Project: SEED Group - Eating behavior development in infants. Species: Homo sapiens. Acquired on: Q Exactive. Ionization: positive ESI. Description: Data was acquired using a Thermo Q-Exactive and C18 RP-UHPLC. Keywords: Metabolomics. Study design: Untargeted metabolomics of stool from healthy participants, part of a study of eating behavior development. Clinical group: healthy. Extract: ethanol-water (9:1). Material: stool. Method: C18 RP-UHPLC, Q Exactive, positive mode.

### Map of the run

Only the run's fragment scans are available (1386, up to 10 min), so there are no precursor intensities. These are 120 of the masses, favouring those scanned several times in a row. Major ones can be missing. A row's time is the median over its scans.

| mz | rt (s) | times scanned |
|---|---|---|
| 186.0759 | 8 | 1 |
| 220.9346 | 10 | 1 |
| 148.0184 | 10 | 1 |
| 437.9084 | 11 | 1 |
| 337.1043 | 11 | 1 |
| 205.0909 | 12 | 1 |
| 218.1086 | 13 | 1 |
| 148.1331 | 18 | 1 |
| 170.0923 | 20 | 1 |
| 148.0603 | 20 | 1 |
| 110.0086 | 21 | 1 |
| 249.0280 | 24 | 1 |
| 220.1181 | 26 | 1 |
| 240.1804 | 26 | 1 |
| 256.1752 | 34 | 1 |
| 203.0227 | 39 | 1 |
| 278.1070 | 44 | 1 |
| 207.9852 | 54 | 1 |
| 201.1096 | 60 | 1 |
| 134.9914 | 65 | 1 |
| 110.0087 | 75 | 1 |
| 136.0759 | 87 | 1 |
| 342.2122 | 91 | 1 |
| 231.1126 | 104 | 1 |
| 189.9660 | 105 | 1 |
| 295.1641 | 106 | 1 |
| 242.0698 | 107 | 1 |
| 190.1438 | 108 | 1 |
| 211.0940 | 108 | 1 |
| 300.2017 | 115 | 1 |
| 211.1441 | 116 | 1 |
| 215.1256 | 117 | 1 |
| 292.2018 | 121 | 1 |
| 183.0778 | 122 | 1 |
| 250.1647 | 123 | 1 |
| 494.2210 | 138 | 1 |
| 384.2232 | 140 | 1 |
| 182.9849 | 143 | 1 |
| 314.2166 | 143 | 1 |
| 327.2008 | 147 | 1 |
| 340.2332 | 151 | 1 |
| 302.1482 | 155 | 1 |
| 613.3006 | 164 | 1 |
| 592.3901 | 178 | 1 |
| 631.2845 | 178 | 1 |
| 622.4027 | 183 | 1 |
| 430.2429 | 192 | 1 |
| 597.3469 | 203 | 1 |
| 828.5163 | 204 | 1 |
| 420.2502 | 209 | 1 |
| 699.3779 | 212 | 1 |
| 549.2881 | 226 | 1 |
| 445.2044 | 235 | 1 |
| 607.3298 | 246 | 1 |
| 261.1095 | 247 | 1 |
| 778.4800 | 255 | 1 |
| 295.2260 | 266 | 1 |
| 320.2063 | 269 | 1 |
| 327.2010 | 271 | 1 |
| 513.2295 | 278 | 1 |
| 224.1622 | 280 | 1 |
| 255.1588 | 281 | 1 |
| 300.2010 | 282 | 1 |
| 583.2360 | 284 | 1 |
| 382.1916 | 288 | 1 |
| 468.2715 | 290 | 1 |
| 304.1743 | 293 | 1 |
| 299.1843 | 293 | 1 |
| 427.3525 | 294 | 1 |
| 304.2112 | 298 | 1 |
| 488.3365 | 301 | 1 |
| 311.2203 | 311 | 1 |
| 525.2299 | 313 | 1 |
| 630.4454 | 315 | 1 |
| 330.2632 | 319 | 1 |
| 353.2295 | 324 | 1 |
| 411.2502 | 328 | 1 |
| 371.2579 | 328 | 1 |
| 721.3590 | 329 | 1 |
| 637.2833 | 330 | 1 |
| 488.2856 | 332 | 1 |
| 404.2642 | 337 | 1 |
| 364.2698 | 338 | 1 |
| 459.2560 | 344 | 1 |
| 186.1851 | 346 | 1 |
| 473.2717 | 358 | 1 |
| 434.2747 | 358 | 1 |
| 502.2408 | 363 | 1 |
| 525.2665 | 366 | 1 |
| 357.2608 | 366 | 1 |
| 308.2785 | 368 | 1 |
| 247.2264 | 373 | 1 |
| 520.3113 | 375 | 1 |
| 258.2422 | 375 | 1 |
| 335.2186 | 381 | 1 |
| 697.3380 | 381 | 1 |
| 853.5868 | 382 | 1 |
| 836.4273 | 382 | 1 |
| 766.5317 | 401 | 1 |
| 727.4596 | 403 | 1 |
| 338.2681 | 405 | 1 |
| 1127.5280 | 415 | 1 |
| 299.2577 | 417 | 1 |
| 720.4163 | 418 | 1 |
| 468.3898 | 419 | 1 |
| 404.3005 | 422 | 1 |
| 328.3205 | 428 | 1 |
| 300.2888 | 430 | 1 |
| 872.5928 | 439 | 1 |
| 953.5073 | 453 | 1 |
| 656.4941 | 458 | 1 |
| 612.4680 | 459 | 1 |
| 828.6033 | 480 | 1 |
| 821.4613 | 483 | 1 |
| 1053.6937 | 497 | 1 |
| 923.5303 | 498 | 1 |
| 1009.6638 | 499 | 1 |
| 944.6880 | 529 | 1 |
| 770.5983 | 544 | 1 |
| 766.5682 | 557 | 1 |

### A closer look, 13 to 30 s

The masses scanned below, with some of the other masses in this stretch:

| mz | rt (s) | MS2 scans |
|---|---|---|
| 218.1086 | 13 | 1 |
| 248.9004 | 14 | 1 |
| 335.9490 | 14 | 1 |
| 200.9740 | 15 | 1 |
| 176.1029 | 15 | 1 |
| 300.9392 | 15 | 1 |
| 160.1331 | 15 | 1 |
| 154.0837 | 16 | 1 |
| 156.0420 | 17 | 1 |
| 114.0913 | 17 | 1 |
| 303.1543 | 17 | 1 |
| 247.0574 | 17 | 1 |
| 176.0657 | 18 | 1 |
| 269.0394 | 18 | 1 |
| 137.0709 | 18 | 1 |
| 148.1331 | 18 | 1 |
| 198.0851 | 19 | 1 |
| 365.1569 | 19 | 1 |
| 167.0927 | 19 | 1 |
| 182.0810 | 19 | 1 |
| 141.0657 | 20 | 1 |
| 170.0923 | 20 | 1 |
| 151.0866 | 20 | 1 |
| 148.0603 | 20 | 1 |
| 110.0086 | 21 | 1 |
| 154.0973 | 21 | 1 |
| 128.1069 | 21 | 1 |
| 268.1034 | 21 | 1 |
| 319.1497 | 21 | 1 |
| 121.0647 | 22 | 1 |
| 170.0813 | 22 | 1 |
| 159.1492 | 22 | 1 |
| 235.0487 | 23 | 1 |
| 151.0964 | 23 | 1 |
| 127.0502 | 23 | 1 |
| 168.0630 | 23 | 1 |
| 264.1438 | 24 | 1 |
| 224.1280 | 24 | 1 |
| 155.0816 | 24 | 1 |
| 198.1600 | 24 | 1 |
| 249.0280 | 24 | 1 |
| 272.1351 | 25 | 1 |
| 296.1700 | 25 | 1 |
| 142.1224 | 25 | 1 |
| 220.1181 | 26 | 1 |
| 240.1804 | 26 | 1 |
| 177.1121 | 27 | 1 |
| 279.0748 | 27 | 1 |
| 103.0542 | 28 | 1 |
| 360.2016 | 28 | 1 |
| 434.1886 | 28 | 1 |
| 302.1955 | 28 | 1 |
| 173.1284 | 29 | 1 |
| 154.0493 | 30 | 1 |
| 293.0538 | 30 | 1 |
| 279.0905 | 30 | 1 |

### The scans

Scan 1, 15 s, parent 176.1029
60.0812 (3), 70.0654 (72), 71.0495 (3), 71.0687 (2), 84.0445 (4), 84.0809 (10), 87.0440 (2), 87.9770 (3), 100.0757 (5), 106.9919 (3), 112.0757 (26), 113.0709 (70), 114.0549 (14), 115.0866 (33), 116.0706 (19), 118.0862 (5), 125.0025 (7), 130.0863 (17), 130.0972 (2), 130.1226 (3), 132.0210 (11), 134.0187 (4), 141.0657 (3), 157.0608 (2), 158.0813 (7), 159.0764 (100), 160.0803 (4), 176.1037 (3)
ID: Formula C6H13N3O3, ion [M+H]+. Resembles Citrulline (NC(=O)NCCCC(N)C(=O)O) but not peak for peak; possibly an isomer.
Fragment ions: 70.0654 = C4H8N+; 113.0709 = C5H9N2O+ loss of CH5NO2; 114.0549 = C5H8NO2+ loss of CH6N2O; 115.0866 = C5H11N2O+ loss of CH3NO2; 116.0706 = C5H10NO2+ loss of CH4N2O; 130.0972 = C5H12N3O+ loss of CH2O2; 141.0657 = C6H9N2O2+ loss of H2O + NH3; 159.0764 = C6H11N2O3+ loss of NH3; 176.1037 = C6H14N3O3+ precursor

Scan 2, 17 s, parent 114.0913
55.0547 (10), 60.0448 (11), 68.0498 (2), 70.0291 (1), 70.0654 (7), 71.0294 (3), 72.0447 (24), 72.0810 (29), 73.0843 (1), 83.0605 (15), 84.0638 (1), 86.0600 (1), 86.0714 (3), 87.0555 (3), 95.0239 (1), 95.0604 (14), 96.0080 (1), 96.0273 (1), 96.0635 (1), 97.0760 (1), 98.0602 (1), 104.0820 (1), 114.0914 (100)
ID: The ion is C6H12NO+.
Fragment ions: 55.0547 = C4H7+ loss of C2H5NO; 60.0448 = C2H6NO+ loss of C4H6; 68.0498 = C4H6N+ loss of C2H6O; 70.0654 = C4H8N+ loss of C2H4O; 72.0447 = C3H6NO+ loss of C3H6; 72.0810 = C4H10N+ loss of C2H2O; 114.0914 = C6H12NO+ precursor

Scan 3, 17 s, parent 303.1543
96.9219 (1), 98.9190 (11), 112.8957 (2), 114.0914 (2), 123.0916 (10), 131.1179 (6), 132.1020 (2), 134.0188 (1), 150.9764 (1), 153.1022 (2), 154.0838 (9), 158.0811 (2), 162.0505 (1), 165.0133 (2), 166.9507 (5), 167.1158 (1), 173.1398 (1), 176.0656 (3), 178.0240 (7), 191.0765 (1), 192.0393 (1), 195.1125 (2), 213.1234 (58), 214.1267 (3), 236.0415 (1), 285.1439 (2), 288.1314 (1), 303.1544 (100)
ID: Tentative composition C13H23N2O6+.
Structure candidates for C13H22N2O6 [M+H]+, most likely first: Palythinol, COC1=C(NC(C)CO)CC(O)(CO)CC1=NCC(=O)O, p=16%; COC1=C(NCCO)CC(O)(CO)CC1=[N+](C)CC(=O)[O-], p=6%; something else, p=78%
Fragment ions: 123.0916 = C7H11N2+; 131.1179 = C6H15N2O+; 213.1234 = C10H17N2O3+ loss of C3H6O3; 303.1544 = C13H23N2O6+ precursor

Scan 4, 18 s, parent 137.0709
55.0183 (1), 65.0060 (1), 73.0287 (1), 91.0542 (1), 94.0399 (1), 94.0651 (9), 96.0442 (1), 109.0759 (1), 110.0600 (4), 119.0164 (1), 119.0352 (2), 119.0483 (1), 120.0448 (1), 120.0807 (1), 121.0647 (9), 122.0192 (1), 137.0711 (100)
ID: The ion is C7H9N2O+.
Fragment ions: 55.0183 = C3H3O+ loss of C4H6N2; 94.0651 = C6H8N+ loss of HNCO; 96.0442 = C5H6NO+ loss of C2H3N; 109.0759 = C6H9N2+ loss of CO; 110.0600 = C6H8NO+ loss of HCN; 120.0448 = C7H6NO+ loss of NH3; 137.0711 = C7H9N2O+ precursor

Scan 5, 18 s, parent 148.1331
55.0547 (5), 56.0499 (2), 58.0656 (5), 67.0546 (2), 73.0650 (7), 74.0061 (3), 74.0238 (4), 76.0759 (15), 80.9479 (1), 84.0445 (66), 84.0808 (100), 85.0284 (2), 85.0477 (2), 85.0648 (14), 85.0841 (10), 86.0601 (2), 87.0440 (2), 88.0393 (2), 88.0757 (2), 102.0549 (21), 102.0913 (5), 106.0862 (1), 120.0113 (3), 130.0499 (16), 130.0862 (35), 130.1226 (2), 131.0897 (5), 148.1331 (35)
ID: The ion is C7H18NO2+.

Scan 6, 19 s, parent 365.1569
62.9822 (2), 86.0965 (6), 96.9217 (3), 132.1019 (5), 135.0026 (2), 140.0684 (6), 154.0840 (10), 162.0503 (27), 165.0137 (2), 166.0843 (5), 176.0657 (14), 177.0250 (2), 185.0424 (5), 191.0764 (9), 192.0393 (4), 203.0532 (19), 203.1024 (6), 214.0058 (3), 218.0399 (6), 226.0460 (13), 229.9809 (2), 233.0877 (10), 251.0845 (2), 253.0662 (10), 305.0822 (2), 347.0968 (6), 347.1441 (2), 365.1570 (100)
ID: By mass alone: 132.1019 C6H14NO2+, 86.0965 C5H12N+. Commonly read as 86.0965 (leucine or isoleucine immonium), though other structures fit.

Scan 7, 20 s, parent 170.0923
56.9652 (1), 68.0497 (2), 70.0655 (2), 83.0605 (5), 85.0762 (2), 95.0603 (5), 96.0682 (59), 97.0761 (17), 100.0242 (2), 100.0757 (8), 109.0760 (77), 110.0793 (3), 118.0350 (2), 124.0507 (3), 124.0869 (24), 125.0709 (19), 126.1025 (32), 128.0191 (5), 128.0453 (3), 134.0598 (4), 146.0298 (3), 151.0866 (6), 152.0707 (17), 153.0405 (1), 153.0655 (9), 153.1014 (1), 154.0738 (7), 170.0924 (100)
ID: Level 3: C7H11N3O2 | [M+H]+ | 3-methylhistidine or isomer | C(c1cncn1C)C(N)C(=O)O Alternative with the same formula: 1-Methyl-L-histidine (Cn1cnc(CC(N)C(=O)O)c1).
Fragment ions: 68.0497 = C4H6N+; 83.0605 = C4H7N2+ loss of C3H5NO2; 85.0762 = C4H9N2+ loss of C3H3NO2; 95.0603 = C5H7N2+ loss of C2H5NO2; 97.0761 = C5H9N2+ loss of C2H3NO2; 109.0760 = C6H9N2+ loss of CH3NO2; 124.0869 = C6H10N3+ loss of CH2O2; 125.0709 = C6H9N2O+ loss of CH3NO; 126.1025 = C6H12N3+ loss of CO2; 153.0655 = C7H9N2O2+ loss of NH3; 170.0924 = C7H12N3O2+ precursor

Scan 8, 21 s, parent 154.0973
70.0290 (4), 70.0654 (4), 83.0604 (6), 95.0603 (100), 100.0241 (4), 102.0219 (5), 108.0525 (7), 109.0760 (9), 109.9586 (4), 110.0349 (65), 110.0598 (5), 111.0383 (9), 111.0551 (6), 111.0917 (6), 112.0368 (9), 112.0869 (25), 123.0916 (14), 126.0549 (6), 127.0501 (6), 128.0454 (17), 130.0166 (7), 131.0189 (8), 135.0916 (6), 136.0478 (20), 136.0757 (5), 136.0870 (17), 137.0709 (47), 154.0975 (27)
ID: [M+H]+ of C7H11N3O; a weak lead is N-Acetylhistamine, CC(=O)NCCc1c[nH]cn1 or something close to it. A better scan would help confirm this.
Structure candidates for C7H11N3O [M+H]+, most likely first: N-Acetylhistamine, CC(=O)NCCc1c[nH]cn1, p=44%; something else, p=56%
Fragment ions: 83.0604 = C4H7N2+ loss of C3H5NO; 95.0603 = C5H7N2+ loss of C2H5NO; 109.0760 = C6H9N2+ loss of CH3NO; 110.0349 = C4H4N3O+ loss of C3H8; 110.0598 = C6H8NO+ loss of CH4N2; 111.0551 = C5H7N2O+ loss of C2H5N; 111.0917 = C6H11N2+ loss of HNCO; 112.0869 = C5H10N3+ loss of C2H2O; 136.0870 = C7H10N3+ loss of H2O; 137.0709 = C7H9N2O+ loss of NH3; 154.0975 = C7H12N3O+ precursor

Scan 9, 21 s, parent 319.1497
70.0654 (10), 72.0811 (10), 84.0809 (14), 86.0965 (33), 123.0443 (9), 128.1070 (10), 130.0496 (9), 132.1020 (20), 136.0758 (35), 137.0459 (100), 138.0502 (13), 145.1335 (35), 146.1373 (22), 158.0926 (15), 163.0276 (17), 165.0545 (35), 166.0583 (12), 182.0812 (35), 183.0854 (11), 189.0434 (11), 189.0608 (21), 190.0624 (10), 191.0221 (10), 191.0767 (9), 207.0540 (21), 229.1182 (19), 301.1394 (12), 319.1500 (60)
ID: Mass differences fit H2O to 301.1394. By mass alone: 145.1335 C7H17N2O+, 137.0459 C5H5N4O+, 136.0758 C8H10NO+, 132.1020 C6H14NO2+, 130.0496 C5H8NO3+, 128.1070 C7H14NO+, 123.0443 C7H7O2+, 86.0965 C5H12N+, 84.0809 C5H10N+, 72.0811 C4H10N+, 70.0654 C4H8N+. Commonly read as 136.0758 (tyrosine immonium), 86.0965 (leucine or isoleucine immonium), though other structures fit.

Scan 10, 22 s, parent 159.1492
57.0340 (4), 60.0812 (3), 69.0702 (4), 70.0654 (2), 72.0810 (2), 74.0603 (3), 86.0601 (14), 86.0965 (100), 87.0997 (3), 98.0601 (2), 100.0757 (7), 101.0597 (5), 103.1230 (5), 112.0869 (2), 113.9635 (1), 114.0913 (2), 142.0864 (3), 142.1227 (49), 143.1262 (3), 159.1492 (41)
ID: [M+H]+, C8H18N2O, CCC(=O)NCCCCCN, C3:0 Cadaverine [level 2].
Fragment ions: 57.0340 = C3H5O+; 69.0702 = C5H9+ loss of C3H10N2O; 70.0654 = C4H8N+ loss of C4H11NO; 72.0810 = C4H10N+ loss of C4H9NO; 74.0603 = C3H8NO+ loss of C5H11N; 86.0601 = C4H8NO+ loss of C4H11N; 86.0965 = C5H12N+ loss of C3H7NO; 100.0757 = C5H10NO+ loss of C3H9N; 103.1230 = C5H15N2+ loss of C3H4O; 114.0913 = C6H12NO+ loss of C2H7N; 142.1227 = C8H16NO+ loss of NH3; 159.1492 = C8H19N2O+ precursor

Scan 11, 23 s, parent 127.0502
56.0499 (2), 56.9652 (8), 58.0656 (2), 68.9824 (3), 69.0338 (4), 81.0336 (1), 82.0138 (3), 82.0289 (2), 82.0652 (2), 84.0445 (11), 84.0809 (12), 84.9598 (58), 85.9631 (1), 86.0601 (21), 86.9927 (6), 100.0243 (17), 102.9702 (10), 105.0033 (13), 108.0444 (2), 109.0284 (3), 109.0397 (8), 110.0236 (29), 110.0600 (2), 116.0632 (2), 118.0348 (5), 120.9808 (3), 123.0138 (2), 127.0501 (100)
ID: [M+H]+ of C5H6N2O2, probably Thymine, Cc1cnc(O)nc1O.

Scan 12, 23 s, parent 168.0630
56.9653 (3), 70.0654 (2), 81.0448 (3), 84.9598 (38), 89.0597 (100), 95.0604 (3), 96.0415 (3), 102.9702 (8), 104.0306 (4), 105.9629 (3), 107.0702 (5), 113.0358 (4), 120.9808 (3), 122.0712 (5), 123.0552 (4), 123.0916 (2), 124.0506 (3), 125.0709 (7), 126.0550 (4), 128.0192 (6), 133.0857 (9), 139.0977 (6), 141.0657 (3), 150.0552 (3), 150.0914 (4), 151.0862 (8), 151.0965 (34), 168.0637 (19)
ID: Ion C6H11NNaO3+, likely [M+Na]+ of C6H11NO3; structure open. A better scan would help confirm this.
Fragment ions: 89.0597 = C4H9O2+ loss of C2H2NNaO; 168.0637 = C6H11NNaO3+ precursor

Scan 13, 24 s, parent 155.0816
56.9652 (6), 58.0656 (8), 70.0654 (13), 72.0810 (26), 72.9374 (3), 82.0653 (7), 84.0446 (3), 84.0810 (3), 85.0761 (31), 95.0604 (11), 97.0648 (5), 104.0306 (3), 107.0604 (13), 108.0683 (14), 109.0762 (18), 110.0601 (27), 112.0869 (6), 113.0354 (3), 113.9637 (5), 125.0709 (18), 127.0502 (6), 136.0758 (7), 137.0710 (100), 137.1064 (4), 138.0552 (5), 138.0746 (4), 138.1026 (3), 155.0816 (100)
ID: Ion C7H11N2O2+, likely [M+H]+ of C7H10N2O2; structure open.
Fragment ions: 58.0656 = C3H8N+ loss of C4H3NO2; 70.0654 = C4H8N+ loss of C3H3NO2; 72.0810 = C4H10N+ loss of C3HNO2; 82.0653 = C5H8N+ loss of C2H3NO2; 85.0761 = C4H9N2+ loss of C3H2O2; 95.0604 = C5H7N2+ loss of C2H4O2; 97.0648 = C6H9O+ loss of CH2N2O; 107.0604 = C6H7N2+ loss of CH4O2; 108.0683 = C6H8N2+•; 109.0762 = C6H9N2+ loss of CH2O2; 110.0601 = C6H8NO+ loss of CH3NO; 125.0709 = C6H9N2O+ loss of CH2O; 127.0502 = C5H7N2O2+ loss of C2H4; 137.0710 = C7H9N2O+ loss of H2O; 138.0552 = C7H8NO2+ loss of NH3; 155.0816 = C7H11N2O2+ precursor

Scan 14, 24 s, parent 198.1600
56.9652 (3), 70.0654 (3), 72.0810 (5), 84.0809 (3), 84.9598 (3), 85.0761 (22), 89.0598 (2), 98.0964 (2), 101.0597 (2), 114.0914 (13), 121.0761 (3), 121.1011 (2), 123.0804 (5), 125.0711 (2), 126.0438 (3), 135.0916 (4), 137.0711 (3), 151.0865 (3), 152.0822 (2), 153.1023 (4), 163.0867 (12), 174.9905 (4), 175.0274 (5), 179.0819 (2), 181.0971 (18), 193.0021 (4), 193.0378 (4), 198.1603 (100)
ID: Ion C10H20N3O+, likely [M+H]+ of C10H19N3O; structure open. A better scan would help confirm this.
Structure candidates for C10H19N3O [M+H]+, most likely first: 1-piperazin-1-ylpiperidine-2-carbaldehyde, O=CC1CCCCN1N1CCNCC1, p=10%; something else, p=90%
Fragment ions: 70.0654 = C4H8N+; 72.0810 = C4H10N+; 84.0809 = C5H10N+; 85.0761 = C4H9N2+; 98.0964 = C6H12N+; 114.0914 = C6H12NO+ loss of C4H8N2; 121.0761 = C7H9N2+; 121.1011 = C9H13+ loss of CH7N3O; 123.0804 = C8H11O+ loss of C2H9N3; 125.0711 = C6H9N2O+ loss of C4H11N; 135.0916 = C8H11N2+; 153.1023 = C8H13N2O+ loss of C2H7N; 198.1603 = C10H20N3O+ precursor

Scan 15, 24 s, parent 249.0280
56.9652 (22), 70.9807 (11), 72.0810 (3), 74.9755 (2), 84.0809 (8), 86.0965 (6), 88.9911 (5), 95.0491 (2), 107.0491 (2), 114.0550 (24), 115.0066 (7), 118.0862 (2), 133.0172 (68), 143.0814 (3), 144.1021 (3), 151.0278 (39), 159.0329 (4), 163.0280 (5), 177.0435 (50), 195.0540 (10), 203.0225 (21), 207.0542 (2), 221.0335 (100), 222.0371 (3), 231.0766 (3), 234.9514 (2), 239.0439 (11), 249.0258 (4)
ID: Probably not a sample metabolite as such: calcium adduct ion, CaC7H13O7+.

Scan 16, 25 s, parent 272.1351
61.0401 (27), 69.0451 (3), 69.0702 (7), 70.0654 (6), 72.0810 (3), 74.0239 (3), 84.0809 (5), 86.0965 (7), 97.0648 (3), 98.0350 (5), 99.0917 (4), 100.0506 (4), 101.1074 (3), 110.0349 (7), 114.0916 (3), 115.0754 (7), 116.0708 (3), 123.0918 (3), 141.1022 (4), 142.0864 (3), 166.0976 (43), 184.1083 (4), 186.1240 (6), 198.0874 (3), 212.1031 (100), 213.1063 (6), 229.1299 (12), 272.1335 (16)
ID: Ion C10H18N5O4+, likely [M+H]+ of C10H17N5O4; structure open. Likely class: Carboxylic acids and derivatives.
Fragment ions: 69.0702 = C5H9+; 70.0654 = C4H8N+; 84.0809 = C5H10N+; 86.0965 = C5H12N+; 98.0350 = C3H4N3O+; 99.0917 = C5H11N2+; 110.0349 = C4H4N3O+; 115.0754 = C6H11O2+; 166.0976 = C8H12N3O+; 184.1083 = C8H14N3O2+ loss of C2H4N2O2; 186.1240 = C8H16N3O2+ loss of C2H2N2O2; 212.1031 = C9H14N3O3+ loss of CH4N2O; 229.1299 = C9H17N4O3+ loss of HNCO; 272.1335 = C10H18N5O4+ precursor

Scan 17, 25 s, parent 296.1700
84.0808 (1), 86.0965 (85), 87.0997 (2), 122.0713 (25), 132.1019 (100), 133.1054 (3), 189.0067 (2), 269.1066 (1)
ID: Tentative composition C12H26NO7+.
Fragment ions: 86.0965 = C5H12N+; 132.1019 = C6H14NO2+

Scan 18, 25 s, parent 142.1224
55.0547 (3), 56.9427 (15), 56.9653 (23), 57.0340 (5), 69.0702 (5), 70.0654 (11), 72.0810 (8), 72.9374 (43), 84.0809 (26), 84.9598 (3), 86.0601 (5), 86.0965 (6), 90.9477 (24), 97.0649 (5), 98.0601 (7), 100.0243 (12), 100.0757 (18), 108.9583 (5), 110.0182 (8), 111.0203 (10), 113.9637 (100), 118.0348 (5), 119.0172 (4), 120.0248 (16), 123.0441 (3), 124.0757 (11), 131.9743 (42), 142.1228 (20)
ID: Elutes with scan 10, and the two masses fit one molecule, C8H18N2O, as [M+H]+ there and [M+H-NH3]+ here. Without that clue: Likely inorganic or metal-containing ion.

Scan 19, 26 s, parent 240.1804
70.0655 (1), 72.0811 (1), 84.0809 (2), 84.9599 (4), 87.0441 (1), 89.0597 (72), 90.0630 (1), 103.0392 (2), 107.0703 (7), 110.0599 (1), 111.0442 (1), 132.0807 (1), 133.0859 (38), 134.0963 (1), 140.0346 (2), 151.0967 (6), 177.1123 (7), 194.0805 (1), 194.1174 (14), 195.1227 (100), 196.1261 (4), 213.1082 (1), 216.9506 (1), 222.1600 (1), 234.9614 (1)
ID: [M+NH4]+ of C10H22O5, probably 3,6,9,12-Tetraoxatetradecan-1-ol, CCOCCOCCOCCOCCO.
Structure candidates for C10H22O5 [M+NH4]+, most likely first: 3,6,9,12-Tetraoxatetradecan-1-ol, CCOCCOCCOCCOCCO, p=72%; something else, p=28%
Fragment ions: 89.0597 = C4H9O2+; 107.0703 = C4H11O3+; 151.0967 = C6H15O4+ loss of C4H11NO; 177.1123 = C8H17O4+; 195.1227 = C8H19O5+ loss of C2H7N

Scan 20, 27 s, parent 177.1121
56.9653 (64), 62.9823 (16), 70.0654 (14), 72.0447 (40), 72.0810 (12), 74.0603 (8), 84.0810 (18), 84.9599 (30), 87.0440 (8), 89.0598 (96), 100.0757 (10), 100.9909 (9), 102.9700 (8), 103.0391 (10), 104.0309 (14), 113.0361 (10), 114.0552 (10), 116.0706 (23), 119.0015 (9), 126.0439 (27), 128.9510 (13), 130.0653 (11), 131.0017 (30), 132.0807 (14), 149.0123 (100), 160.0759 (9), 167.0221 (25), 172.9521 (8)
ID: The ion at 89.0598 would be the monomer if this is a proton-bound dimer. By mass alone: 132.0807 C9H10N+, 130.0653 C9H8N+, 116.0706 C5H10NO2+, 103.0391 C4H7O3+, 100.0757 C5H10NO+, 89.0598 C4H9O2+, 87.0440 C4H7O2+, 84.0810 C5H10N+, 72.0810 C4H10N+, 70.0654 C4H8N+. Commonly read as 89.0598 (polyethylene glycol unit), 84.0810 (lysine or pipecolate immonium), though other structures fit.

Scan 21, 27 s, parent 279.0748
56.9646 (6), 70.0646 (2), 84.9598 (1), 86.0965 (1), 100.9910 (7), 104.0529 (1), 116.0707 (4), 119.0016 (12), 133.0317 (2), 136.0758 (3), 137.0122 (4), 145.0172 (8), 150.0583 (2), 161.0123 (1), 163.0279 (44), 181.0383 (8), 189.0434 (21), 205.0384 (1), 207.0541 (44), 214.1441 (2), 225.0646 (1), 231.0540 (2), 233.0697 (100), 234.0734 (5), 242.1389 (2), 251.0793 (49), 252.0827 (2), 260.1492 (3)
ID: Likely metal adduct ion.

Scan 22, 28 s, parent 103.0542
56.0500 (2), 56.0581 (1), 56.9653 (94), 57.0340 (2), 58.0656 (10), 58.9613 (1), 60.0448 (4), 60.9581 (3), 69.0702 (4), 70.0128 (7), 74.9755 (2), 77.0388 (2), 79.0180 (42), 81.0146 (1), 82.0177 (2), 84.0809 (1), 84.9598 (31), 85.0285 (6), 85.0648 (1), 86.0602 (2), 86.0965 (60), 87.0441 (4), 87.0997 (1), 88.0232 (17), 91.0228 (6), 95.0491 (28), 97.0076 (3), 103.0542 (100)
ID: Not annotated.

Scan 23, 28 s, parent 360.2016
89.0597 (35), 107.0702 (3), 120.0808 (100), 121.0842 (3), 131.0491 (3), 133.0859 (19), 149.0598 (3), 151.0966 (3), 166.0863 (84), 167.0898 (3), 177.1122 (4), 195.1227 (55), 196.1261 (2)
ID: Candidate ion formulas, none certain: C17H30NO7+, score 0.88. Assuming C17H30NO7+: fragment formulas: 195.1227 C8H19O5+, 166.0863 C9H12NO2+, 89.0597 C4H9O2+.

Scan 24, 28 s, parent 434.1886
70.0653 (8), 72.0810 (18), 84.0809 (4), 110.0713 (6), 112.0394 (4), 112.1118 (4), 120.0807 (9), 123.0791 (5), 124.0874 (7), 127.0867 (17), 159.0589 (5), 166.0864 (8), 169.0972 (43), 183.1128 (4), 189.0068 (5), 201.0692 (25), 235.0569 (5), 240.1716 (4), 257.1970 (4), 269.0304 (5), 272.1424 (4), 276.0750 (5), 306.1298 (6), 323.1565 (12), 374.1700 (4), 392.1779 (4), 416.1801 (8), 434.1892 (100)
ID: Ion C17H32N5O4S2+, likely [M+H]+ of C17H31N5O4S2; structure open.
Fragment ions: 70.0653 = C4H8N+; 72.0810 = C4H10N+; 84.0809 = C5H10N+; 110.0713 = C5H8N3+; 112.0394 = C5H6NO2+; 112.1118 = C7H14N+; 120.0807 = C8H10N+; 123.0791 = C6H9N3+•; 124.0874 = C6H10N3+; 127.0867 = C6H11N2O+; 159.0589 = C6H11N2OS+; 166.0864 = C9H12NO2+; 169.0972 = C8H13N2O2+; 183.1128 = C9H15N2O2+; 189.0068 = C4H5N4O3S+; 240.1716 = C12H22N3O2+; 257.1970 = C12H25N4O2+; 272.1424 = C12H22N3O2S+; 306.1298 = C12H24N3O2S2+; 323.1565 = C12H27N4O2S2+; 392.1779 = C15H30N5O3S2+ loss of C2H2O; 416.1801 = C17H30N5O3S2+ loss of H2O; 434.1892 = C17H32N5O4S2+ precursor

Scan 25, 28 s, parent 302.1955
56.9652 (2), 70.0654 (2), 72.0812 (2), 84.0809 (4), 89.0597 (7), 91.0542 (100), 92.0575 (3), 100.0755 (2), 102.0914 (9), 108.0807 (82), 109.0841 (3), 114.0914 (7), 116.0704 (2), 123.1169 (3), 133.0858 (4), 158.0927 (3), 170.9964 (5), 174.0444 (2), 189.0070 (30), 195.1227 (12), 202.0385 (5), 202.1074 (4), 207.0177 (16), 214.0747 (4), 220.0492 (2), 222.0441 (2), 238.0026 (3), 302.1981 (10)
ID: Tentative composition C15H28NO5+.
Structure candidates for C15H24O5 [M+NH4]+, most likely first: 2-[2-[2-(2-phenylmethoxyethoxy)ethoxy]ethoxy]ethanol, OCCOCCOCCOCCOCc1ccccc1, p=10%; 6,6-dimethoxy-1-phenylmethoxyhexane-2,4-diol, COC(CC(O)CC(O)COCc1ccccc1)OC, p=8%; something else, p=82%
Fragment ions: 89.0597 = C4H9O2+; 91.0542 = C7H7+; 102.0914 = C5H12NO+; 108.0807 = C7H10N+; 114.0914 = C6H12NO+; 195.1227 = C8H19O5+; 202.1074 = C9H16NO4+; 302.1981 = C15H28NO5+ precursor

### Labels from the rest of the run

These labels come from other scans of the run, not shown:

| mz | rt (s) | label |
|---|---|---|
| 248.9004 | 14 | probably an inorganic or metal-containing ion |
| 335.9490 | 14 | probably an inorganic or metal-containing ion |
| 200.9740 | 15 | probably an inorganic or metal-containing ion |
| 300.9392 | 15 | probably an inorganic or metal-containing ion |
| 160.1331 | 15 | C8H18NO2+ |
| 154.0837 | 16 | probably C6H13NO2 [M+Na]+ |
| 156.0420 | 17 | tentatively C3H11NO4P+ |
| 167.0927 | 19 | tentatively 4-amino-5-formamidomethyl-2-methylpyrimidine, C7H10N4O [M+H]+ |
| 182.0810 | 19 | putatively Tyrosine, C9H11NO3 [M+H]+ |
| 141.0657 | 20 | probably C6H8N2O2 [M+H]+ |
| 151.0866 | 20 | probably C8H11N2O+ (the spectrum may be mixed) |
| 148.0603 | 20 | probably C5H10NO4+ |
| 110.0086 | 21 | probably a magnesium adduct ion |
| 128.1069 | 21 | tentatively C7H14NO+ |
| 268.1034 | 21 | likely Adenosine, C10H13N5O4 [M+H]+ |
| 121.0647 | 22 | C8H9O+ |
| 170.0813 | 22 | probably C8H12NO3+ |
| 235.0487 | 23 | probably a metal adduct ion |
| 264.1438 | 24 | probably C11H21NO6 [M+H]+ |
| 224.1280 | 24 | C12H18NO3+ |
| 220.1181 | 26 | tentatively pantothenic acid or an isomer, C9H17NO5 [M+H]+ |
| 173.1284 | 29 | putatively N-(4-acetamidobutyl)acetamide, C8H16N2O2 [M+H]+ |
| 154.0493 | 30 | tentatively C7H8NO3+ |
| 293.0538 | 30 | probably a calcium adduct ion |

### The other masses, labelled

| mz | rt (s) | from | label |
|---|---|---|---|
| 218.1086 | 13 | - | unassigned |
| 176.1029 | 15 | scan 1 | tentatively Citrulline or an isomer, C6H13N3O3 [M+H]+ |
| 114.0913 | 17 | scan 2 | C6H12NO+ |
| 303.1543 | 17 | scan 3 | tentatively C13H23N2O6+ |
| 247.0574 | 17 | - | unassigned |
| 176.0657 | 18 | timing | probably [M+2Na-H]+ of the molecule that gives 154.0837 (C6H13NO2) |
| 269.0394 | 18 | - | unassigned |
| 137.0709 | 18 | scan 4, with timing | probably [M+H-NH3]+ of the molecule that gives 154.0973 (tentatively N-Acetylhistamine or an isomer) |
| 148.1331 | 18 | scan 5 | probably C7H18NO2+ |
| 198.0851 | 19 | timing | probably [M+Na]+ of the molecule that gives 176.1029 (tentatively Citrulline or an isomer) |
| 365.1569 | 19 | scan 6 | unassigned |
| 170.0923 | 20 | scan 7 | tentatively 3-methylhistidine or an isomer, C7H11N3O2 [M+H]+ |
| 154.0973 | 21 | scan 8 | tentatively N-Acetylhistamine or an isomer, C7H11N3O [M+H]+ |
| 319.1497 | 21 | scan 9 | unassigned |
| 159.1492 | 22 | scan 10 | putatively C3:0 Cadaverine, C8H18N2O [M+H]+ |
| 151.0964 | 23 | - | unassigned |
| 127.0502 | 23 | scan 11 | likely Thymine, C5H6N2O2 [M+H]+ |
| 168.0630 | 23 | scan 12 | probably C6H11NO3 [M+Na]+ |
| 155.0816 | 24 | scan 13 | probably C7H10N2O2 [M+H]+ |
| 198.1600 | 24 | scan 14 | probably C10H19N3O [M+H]+ |
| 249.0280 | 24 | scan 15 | probably a calcium adduct ion |
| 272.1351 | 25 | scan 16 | probably C10H17N5O4 [M+H]+ |
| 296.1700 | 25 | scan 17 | tentatively C12H26NO7+ |
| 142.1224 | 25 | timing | probably [M+H-NH3]+ of the molecule that gives 159.1492 (putatively C3:0 Cadaverine) |
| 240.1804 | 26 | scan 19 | likely 3,6,9,12-Tetraoxatetradecan-1-ol, C10H22O5 [M+NH4]+, usually a lab contaminant |
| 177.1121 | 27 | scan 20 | unassigned |
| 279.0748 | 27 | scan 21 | probably a metal adduct ion |
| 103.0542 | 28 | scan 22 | unassigned |
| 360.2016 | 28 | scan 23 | unassigned |
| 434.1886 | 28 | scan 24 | probably C17H31N5O4S2 [M+H]+ |
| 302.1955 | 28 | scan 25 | tentatively C15H28NO5+ |
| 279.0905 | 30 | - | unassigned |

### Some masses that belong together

- At 15 s, 2 masses probably come from one molecule, tentatively Citrulline or an isomer (C6H13N3O3): 176.1029 [M+H]+ and 198.0851 [M+Na]+.
- At 16 s, 2 masses probably come from one molecule, C6H13NO2: 154.0837 [M+Na]+ and 176.0657 [M+2Na-H]+.
- At 21 s, 2 masses probably come from one molecule, tentatively N-Acetylhistamine or an isomer (C7H11N3O): 154.0973 [M+H]+ and 137.0709 [M+H-NH3]+.
- At 22 s, 2 masses probably come from one molecule, putatively C3:0 Cadaverine (C8H18N2O): 159.1492 [M+H]+ and 142.1224 [M+H-NH3]+.